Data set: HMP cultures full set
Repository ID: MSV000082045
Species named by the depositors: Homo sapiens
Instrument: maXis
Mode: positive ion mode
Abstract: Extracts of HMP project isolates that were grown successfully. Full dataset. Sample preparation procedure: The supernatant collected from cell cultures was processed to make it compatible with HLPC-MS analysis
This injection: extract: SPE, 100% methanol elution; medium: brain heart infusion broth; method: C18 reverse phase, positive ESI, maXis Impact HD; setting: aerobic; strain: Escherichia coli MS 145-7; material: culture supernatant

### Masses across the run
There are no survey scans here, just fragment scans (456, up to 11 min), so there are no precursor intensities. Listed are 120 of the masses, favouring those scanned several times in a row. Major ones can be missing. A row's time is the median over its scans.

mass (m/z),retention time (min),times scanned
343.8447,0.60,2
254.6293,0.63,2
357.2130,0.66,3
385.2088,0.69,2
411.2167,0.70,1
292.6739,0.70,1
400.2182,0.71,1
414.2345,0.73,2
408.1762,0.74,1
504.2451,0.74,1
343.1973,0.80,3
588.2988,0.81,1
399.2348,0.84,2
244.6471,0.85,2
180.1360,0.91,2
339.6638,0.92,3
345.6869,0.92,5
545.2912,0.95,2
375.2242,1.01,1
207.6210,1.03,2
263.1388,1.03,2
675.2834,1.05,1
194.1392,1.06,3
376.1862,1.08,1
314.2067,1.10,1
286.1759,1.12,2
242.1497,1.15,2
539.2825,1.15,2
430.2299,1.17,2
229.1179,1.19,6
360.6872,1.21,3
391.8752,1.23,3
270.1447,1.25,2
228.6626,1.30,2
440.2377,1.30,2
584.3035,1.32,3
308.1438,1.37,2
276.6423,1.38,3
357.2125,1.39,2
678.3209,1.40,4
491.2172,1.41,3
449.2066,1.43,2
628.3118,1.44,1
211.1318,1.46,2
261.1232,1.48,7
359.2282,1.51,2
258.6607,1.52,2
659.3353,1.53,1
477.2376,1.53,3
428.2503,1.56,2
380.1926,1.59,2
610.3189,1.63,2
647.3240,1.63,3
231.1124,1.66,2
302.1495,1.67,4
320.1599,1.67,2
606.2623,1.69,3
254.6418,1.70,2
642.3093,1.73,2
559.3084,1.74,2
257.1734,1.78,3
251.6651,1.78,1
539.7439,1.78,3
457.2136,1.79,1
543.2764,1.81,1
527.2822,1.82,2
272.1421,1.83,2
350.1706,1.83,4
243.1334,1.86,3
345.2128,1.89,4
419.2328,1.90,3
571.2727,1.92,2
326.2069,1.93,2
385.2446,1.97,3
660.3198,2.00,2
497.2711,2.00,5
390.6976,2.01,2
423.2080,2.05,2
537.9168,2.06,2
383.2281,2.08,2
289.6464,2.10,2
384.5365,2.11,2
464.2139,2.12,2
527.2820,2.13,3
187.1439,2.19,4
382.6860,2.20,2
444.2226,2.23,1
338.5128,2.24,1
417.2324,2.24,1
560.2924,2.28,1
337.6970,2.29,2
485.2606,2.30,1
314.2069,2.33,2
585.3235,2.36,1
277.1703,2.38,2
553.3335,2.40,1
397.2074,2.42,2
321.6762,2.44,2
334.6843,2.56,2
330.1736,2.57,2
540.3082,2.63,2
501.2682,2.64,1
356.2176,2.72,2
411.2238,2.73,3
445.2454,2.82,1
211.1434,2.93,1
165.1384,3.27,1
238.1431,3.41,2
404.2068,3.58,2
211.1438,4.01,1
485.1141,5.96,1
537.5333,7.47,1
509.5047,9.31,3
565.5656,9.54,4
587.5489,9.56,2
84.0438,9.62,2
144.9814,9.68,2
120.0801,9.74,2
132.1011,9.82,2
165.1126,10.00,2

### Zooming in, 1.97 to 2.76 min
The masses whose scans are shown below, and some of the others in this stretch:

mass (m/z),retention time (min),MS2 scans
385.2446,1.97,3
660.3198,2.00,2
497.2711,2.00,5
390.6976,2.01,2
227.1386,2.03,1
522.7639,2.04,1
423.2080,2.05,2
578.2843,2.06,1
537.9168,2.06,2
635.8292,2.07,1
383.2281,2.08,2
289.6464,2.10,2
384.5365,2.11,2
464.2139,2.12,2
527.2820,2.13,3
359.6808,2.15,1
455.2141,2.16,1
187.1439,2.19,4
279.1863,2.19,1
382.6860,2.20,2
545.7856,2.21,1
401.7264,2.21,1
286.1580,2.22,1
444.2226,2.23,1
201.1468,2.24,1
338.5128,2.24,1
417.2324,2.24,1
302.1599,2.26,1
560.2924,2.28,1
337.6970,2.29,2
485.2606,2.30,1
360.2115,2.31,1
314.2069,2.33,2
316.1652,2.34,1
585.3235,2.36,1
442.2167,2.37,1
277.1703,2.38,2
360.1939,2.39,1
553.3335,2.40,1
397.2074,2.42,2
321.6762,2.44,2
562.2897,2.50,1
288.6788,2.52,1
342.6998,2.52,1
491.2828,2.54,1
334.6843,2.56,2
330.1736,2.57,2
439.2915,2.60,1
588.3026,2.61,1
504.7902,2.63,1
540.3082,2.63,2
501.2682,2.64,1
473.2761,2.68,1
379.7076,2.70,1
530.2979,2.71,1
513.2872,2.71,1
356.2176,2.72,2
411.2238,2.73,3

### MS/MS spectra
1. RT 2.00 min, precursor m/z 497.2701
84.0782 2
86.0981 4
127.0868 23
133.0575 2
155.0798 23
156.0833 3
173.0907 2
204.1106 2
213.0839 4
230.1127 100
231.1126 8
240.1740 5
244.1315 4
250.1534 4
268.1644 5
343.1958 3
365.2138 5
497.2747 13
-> [M+H]+ of C22H36N6O7; a weak lead is CCC(C)C(NC(=O)C1CCCN1C(=O)CN)C(=O)N1CCCC1C(=O)NC(CC(N)=O)C(=O)O or something close to it.
Fragment ions: 497.2747: precursor; 365.2138: C13H29N6O6+ (C9H8O lost); 268.1644: C13H22N3O3+; 250.1534: C13H20N3O2+; 240.1740: C17H22N+; 231.1126: C13H15N2O2+; 230.1127: C9H16N3O4+; 127.0868: C6H11N2O+

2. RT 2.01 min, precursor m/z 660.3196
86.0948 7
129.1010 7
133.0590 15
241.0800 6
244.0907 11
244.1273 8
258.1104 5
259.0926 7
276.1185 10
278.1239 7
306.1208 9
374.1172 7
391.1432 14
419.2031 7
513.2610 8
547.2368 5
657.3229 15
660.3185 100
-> Ion C27H46N7O12+, likely [M+H]+ of C27H45N7O12; structure open.
Fragment ions: 660.3185: precursor; 513.2610: C21H41N2O12+ (C6H5N5 lost); 244.1273: C10H18N3O4+

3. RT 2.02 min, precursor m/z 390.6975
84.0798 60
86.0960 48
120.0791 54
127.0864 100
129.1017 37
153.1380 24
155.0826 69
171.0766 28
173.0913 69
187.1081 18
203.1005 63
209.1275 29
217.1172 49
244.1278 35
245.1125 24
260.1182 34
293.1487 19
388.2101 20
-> Fragments with one fitting formula: 153.1380 C9H17N2+, 86.0960 C5H12N+, 84.0798 C5H10N+.

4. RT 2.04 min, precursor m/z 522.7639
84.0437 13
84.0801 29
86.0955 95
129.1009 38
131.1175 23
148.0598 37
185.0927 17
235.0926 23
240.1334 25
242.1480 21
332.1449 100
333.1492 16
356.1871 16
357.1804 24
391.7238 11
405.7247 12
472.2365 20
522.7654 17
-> Fragments with one fitting formula: 86.0955 C5H12N+, 84.0801 C5H10N+, 84.0437 C4H6NO+.

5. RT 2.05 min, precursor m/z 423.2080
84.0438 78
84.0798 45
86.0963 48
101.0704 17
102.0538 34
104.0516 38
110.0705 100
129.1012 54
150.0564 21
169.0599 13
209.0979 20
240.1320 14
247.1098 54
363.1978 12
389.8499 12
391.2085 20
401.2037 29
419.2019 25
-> Fragments with one fitting formula: 169.0599 C7H9N2O3+, 102.0538 C4H8NO2+, 101.0704 C4H9N2O+, 86.0963 C5H12N+, 84.0798 C5H10N+, 84.0438 C4H6NO+.

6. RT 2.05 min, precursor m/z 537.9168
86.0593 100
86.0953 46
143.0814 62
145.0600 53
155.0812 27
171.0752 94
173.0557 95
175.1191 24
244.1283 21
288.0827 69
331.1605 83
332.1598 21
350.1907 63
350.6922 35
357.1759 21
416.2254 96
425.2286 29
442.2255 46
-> Fragments with one fitting formula: 145.0600 C5H9N2O3+, 86.0953 C5H12N+, 86.0593 C4H8NO+.

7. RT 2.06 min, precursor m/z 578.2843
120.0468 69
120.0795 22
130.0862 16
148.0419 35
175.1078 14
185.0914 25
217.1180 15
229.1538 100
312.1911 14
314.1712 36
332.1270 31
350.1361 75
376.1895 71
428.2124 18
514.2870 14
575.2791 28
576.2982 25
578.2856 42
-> Ion C24H44N5O9S+, likely [M+H]+ of C24H43N5O9S; structure open.
Chance of each structure for C24H43N5O9S [M+H]+: CC(C)CC(NC(=O)C1CCCN1C(=O)C(CCS(C)=O)NC(=O)C(NC(=O)C(N)C(C)O)C(C)O)C(=O)O (in silico) 7%; CCC(C)C(NC(=O)C1CCCN1C(=O)C(CCS(C)=O)NC(=O)C(NC(=O)C(N)C(C)O)C(C)O)C(=O)O (in silico) 3%; none of these 90%
Fragment ions: 578.2856: precursor; 376.1895: C16H30N3O5S+; 350.1361: C13H24N3O6S+; 332.1270: C13H22N3O5S+; 312.1911: C15H26N3O4+; 229.1538: C11H21N2O3+; 217.1180: C9H17N2O4+; 185.0914: C8H13N2O3+; 175.1078: C7H15N2O3+; 148.0419: C5H10NO2S+; 130.0862: C6H12NO2+; 120.0468: C4H10NOS+

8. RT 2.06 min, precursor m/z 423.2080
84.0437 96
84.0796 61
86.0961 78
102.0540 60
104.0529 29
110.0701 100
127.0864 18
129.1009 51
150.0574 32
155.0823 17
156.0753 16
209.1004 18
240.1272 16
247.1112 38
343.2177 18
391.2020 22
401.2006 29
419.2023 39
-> Fragments with one fitting formula: 102.0540 C4H8NO2+, 86.0961 C5H12N+, 84.0796 C5H10N+, 84.0437 C4H6NO+.

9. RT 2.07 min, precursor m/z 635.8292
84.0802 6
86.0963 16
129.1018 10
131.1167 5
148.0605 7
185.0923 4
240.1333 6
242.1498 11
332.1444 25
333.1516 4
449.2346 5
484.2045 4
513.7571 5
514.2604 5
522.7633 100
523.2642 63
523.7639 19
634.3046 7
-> Fragments with one fitting formula: 86.0963 C5H12N+, 84.0802 C5H10N+.

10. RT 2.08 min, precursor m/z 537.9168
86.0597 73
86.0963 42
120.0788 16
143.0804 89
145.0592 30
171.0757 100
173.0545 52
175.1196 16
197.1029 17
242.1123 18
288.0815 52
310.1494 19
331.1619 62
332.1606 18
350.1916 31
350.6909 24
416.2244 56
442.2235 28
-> Fragments with one fitting formula: 173.0545 C6H9N2O4+, 145.0592 C5H9N2O3+, 86.0963 C5H12N+, 86.0597 C4H8NO+.

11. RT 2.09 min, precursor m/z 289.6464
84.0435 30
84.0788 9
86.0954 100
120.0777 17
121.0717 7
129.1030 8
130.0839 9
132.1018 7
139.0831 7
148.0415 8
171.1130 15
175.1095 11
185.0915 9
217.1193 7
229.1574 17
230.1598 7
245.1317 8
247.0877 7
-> Fragments with one fitting formula: 86.0954 C5H12N+.

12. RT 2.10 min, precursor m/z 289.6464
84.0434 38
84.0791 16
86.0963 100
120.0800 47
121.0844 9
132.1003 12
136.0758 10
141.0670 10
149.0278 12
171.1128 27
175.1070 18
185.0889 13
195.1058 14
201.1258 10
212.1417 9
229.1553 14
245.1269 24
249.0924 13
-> Fragments with one fitting formula: 86.0963 C5H12N+.

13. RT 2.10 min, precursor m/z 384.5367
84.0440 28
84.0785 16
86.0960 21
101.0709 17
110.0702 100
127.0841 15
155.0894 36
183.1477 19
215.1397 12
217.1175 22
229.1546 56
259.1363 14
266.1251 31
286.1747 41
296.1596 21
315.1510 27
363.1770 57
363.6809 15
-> Fragments with one fitting formula: 101.0709 C4H9N2O+, 86.0960 C5H12N+, 84.0440 C4H6NO+.

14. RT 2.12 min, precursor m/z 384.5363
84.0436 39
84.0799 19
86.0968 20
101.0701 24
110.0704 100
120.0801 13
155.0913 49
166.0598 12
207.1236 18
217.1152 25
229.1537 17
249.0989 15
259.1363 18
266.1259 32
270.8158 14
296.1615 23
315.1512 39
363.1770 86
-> Fragments with one fitting formula: 101.0701 C4H9N2O+, 86.0968 C5H12N+, 84.0799 C5H10N+.

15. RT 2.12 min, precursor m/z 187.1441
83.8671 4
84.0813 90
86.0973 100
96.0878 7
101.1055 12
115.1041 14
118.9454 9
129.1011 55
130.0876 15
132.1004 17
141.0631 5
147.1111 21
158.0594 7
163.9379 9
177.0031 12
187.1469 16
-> The ion is C9H19N2O2+. A better scan would help confirm this.
Fragment ions: 132.1004: C6H14NO2+ (C3H5N lost); 86.0973: C5H12N+ (C4H7NO2 lost); 84.0813: C5H10N+ (C4H9NO2 lost)

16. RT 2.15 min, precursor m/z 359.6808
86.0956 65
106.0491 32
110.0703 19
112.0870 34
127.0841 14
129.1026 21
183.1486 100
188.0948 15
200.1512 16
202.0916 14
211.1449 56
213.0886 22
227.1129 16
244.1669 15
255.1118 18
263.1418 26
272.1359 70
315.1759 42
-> Fragments with one fitting formula: 106.0491 C3H8NO3+, 86.0956 C5H12N+.

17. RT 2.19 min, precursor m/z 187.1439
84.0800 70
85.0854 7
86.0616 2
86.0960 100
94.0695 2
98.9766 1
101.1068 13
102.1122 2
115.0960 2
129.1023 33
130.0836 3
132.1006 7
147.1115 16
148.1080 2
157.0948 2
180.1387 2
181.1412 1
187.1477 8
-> Ion C9H19N2O2+, likely [M+H]+ of C9H18N2O2; structure open.
Fragment ions: 147.1115: C6H15N2O2+ (C3H4 lost); 132.1006: C6H14NO2+ (C3H5N lost); 101.1068: C5H13N2+ (C4H6O2 lost); 86.0960: C5H12N+ (C4H7NO2 lost); 84.0800: C5H10N+ (C4H9NO2 lost)

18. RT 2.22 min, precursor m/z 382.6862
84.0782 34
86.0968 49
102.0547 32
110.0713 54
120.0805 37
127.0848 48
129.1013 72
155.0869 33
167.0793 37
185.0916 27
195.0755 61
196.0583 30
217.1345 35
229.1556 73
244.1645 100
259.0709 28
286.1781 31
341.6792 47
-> Fragments with one fitting formula: 102.0547 C4H8NO2+, 86.0968 C5H12N+.

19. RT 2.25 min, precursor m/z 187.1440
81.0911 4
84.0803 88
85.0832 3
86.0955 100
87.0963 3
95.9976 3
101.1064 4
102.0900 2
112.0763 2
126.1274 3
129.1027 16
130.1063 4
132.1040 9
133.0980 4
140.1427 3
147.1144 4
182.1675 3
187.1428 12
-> Ion C9H19N2O2+, likely [M+H]+ of C9H18N2O2; structure open.
Fragment ions: 187.1428: precursor; 133.0980: C5H13N2O2+ (C4H6 lost); 86.0955: C5H12N+ (C4H7NO2 lost); 84.0803: C5H10N+ (C4H9NO2 lost)

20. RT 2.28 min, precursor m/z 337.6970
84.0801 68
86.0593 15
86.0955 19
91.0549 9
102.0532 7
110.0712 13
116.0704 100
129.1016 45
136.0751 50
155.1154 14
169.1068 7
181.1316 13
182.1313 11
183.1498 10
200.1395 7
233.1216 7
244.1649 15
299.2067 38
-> Fragments with one fitting formula: 116.0704 C5H10NO2+, 91.0549 C7H7+, 86.0955 C5H12N+, 86.0593 C4H8NO+, 84.0801 C5H10N+.

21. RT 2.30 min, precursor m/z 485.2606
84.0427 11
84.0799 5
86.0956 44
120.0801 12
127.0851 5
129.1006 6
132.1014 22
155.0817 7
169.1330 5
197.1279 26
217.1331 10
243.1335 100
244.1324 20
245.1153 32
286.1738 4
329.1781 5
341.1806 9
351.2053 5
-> Tentative composition C22H37N4O8+. Another ion of the same compound would help confirm this.
Fragment ions: 341.1806: C15H25N4O5+ (C7H12O3 lost); 286.1738: C13H24N3O4+ (C9H13NO4 lost); 244.1324: C15H18NO2+; 243.1335: C11H19N2O4+; 217.1331: C13H17N2O+; 197.1279: C10H17N2O2+; 169.1330: C9H17N2O+; 155.0817: C7H11N2O2+; 132.1014: C6H14NO2+; 127.0851: C6H11N2O+; 86.0956: C5H12N+; 84.0799: C5H10N+

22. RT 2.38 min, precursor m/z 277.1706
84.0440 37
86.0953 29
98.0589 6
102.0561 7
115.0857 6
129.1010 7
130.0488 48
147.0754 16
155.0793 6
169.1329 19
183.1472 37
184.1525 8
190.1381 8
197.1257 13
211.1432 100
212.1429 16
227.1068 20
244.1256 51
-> Fragments with one fitting formula: 86.0953 C5H12N+, 84.0440 C4H6NO+.

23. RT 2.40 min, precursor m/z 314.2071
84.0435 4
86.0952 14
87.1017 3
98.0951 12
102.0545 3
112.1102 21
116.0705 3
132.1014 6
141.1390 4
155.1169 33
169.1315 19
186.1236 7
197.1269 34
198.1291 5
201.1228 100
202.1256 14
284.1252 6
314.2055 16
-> The ion is C15H28N3O4+. Class: Carboxylic acids and derivatives. A better scan would help confirm this.
Fragment ions: 314.2055: precursor; 201.1228: C9H17N2O3+ (C6H11NO lost); 197.1269: C10H17N2O2+ (C5H11NO2 lost); 186.1236: C8H16N3O2+ (C7H12O2 lost); 155.1169: C8H15N2O+ (C7H13NO3 lost); 141.1390: C8H17N2+ (C7H11NO4 lost); 132.1014: C6H14NO2+ (C9H14N2O2 lost); 98.0951: C6H12N+; 86.0952: C5H12N+

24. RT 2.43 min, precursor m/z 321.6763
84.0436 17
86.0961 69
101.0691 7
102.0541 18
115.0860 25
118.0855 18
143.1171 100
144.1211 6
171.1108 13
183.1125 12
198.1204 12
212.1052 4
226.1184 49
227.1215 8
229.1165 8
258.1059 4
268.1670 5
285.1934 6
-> Fragments with one fitting formula: 118.0855 C5H12NO2+, 115.0860 C5H11N2O+, 102.0541 C4H8NO2+, 86.0961 C5H12N+.

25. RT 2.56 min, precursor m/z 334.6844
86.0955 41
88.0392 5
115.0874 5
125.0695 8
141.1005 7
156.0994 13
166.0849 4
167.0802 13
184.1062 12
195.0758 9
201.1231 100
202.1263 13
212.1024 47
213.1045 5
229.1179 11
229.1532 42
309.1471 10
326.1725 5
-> Fragments with one fitting formula: 115.0874 C5H11N2O+, 86.0955 C5H12N+.

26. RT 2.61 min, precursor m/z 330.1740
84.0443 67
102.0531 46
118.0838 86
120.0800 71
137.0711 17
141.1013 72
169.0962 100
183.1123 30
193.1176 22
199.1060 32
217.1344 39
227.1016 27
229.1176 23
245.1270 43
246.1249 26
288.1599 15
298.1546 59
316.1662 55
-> Fragments with one fitting formula: 84.0443 C4H6NO+.

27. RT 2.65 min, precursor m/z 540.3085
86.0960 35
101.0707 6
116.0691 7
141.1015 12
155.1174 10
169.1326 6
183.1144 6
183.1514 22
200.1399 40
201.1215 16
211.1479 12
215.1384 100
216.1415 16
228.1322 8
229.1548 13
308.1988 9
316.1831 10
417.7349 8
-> Fragments with one fitting formula: 116.0691 C5H10NO2+, 101.0707 C4H9N2O+, 86.0960 C5H12N+.

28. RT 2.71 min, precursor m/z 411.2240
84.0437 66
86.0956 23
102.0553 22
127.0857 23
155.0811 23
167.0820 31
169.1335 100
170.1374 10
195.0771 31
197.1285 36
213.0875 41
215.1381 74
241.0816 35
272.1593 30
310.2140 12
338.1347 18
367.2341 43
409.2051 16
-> Ion C19H31N4O6+, likely [M+H]+ of C19H30N4O6; structure open. A better scan would help confirm this.
Fragment ions: 367.2341: C18H31N4O4+ (CO2 lost); 338.1347: C15H20N3O6+ (C4H11N lost); 272.1593: C12H22N3O4+ (C7H9NO2 lost); 241.0816: C10H13N2O5+ (C9H18N2O lost); 215.1381: C10H19N2O3+ (C9H12N2O3 lost); 213.0875: C9H13N2O4+ (C10H18N2O2 lost); 197.1285: C10H17N2O2+; 195.0771: C9H11N2O3+; 169.1335: C9H17N2O+; 167.0820: C8H11N2O2+; 155.0811: C7H11N2O2+; 127.0857: C6H11N2O+; 102.0553: C4H8NO2+; 86.0956: C5H12N+; 84.0437: C4H6NO+

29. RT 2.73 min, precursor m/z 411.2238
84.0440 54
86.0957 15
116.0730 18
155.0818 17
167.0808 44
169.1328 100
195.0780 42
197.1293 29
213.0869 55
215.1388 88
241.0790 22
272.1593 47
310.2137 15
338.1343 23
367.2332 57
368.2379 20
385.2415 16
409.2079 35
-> Ion C19H31N4O6+, likely [M+H]+ of C19H30N4O6; structure open. A better scan would help confirm this.
Fragment ions: 367.2332: C18H31N4O4+ (CO2 lost); 338.1343: C15H20N3O6+ (C4H11N lost); 272.1593: C12H22N3O4+ (C7H9NO2 lost); 215.1388: C10H19N2O3+ (C9H12N2O3 lost); 213.0869: C9H13N2O4+ (C10H18N2O2 lost); 197.1293: C10H17N2O2+; 195.0780: C12H9N3+•; 169.1328: C9H17N2O+; 167.0808: C8H11N2O2+; 155.0818: C7H11N2O2+; 86.0957: C5H12N+; 84.0440: C4H6NO+

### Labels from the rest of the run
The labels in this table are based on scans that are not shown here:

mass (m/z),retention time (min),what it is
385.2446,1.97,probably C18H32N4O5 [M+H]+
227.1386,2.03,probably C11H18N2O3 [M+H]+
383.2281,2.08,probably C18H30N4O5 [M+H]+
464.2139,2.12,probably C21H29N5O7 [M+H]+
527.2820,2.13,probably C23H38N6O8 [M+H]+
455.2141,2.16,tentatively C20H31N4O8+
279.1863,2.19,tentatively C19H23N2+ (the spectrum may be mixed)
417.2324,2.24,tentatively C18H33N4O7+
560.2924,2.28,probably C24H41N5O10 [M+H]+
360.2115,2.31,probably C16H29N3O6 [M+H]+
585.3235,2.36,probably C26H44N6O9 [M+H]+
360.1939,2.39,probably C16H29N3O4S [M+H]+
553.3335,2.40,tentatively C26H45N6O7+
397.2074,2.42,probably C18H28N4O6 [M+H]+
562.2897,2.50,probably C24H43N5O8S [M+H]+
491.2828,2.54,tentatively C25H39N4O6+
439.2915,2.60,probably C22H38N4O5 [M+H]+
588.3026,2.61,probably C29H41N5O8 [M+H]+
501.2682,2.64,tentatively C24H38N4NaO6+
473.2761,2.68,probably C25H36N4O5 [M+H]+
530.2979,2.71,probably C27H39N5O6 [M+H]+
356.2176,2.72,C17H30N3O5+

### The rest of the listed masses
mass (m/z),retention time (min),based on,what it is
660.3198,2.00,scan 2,probably C27H45N7O12 [M+H]+
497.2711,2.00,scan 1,"tentatively CCC(C)C(NC(=O)C1CCCN1C(=O)CN)C(=O)N1CCCC1C(=O)NC(CC(N)=O)C(=O)O or an isomer, C22H36N6O7 [M+H]+"
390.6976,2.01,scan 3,unassigned
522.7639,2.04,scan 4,unassigned
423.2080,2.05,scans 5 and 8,unassigned
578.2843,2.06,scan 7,probably C24H43N5O9S [M+H]+
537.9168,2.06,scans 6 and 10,unassigned
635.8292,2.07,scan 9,unassigned
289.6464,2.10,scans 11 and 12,unassigned
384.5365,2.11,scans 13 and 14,unassigned
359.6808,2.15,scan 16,unassigned
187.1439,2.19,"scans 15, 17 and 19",probably C9H18N2O2 [M+H]+
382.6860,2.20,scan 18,unassigned
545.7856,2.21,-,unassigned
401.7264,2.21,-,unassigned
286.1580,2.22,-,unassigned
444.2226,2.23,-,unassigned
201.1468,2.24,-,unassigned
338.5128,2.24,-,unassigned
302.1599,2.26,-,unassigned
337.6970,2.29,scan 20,unassigned
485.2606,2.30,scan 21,tentatively C22H37N4O8+
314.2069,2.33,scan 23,probably C15H28N3O4+
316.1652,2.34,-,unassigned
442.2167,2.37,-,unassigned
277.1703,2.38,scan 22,unassigned
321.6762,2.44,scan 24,unassigned
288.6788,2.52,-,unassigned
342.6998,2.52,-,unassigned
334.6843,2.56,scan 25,unassigned
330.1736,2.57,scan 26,unassigned
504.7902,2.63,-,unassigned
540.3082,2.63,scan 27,unassigned
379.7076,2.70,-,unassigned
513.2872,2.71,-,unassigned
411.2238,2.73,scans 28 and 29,probably C19H30N4O6 [M+H]+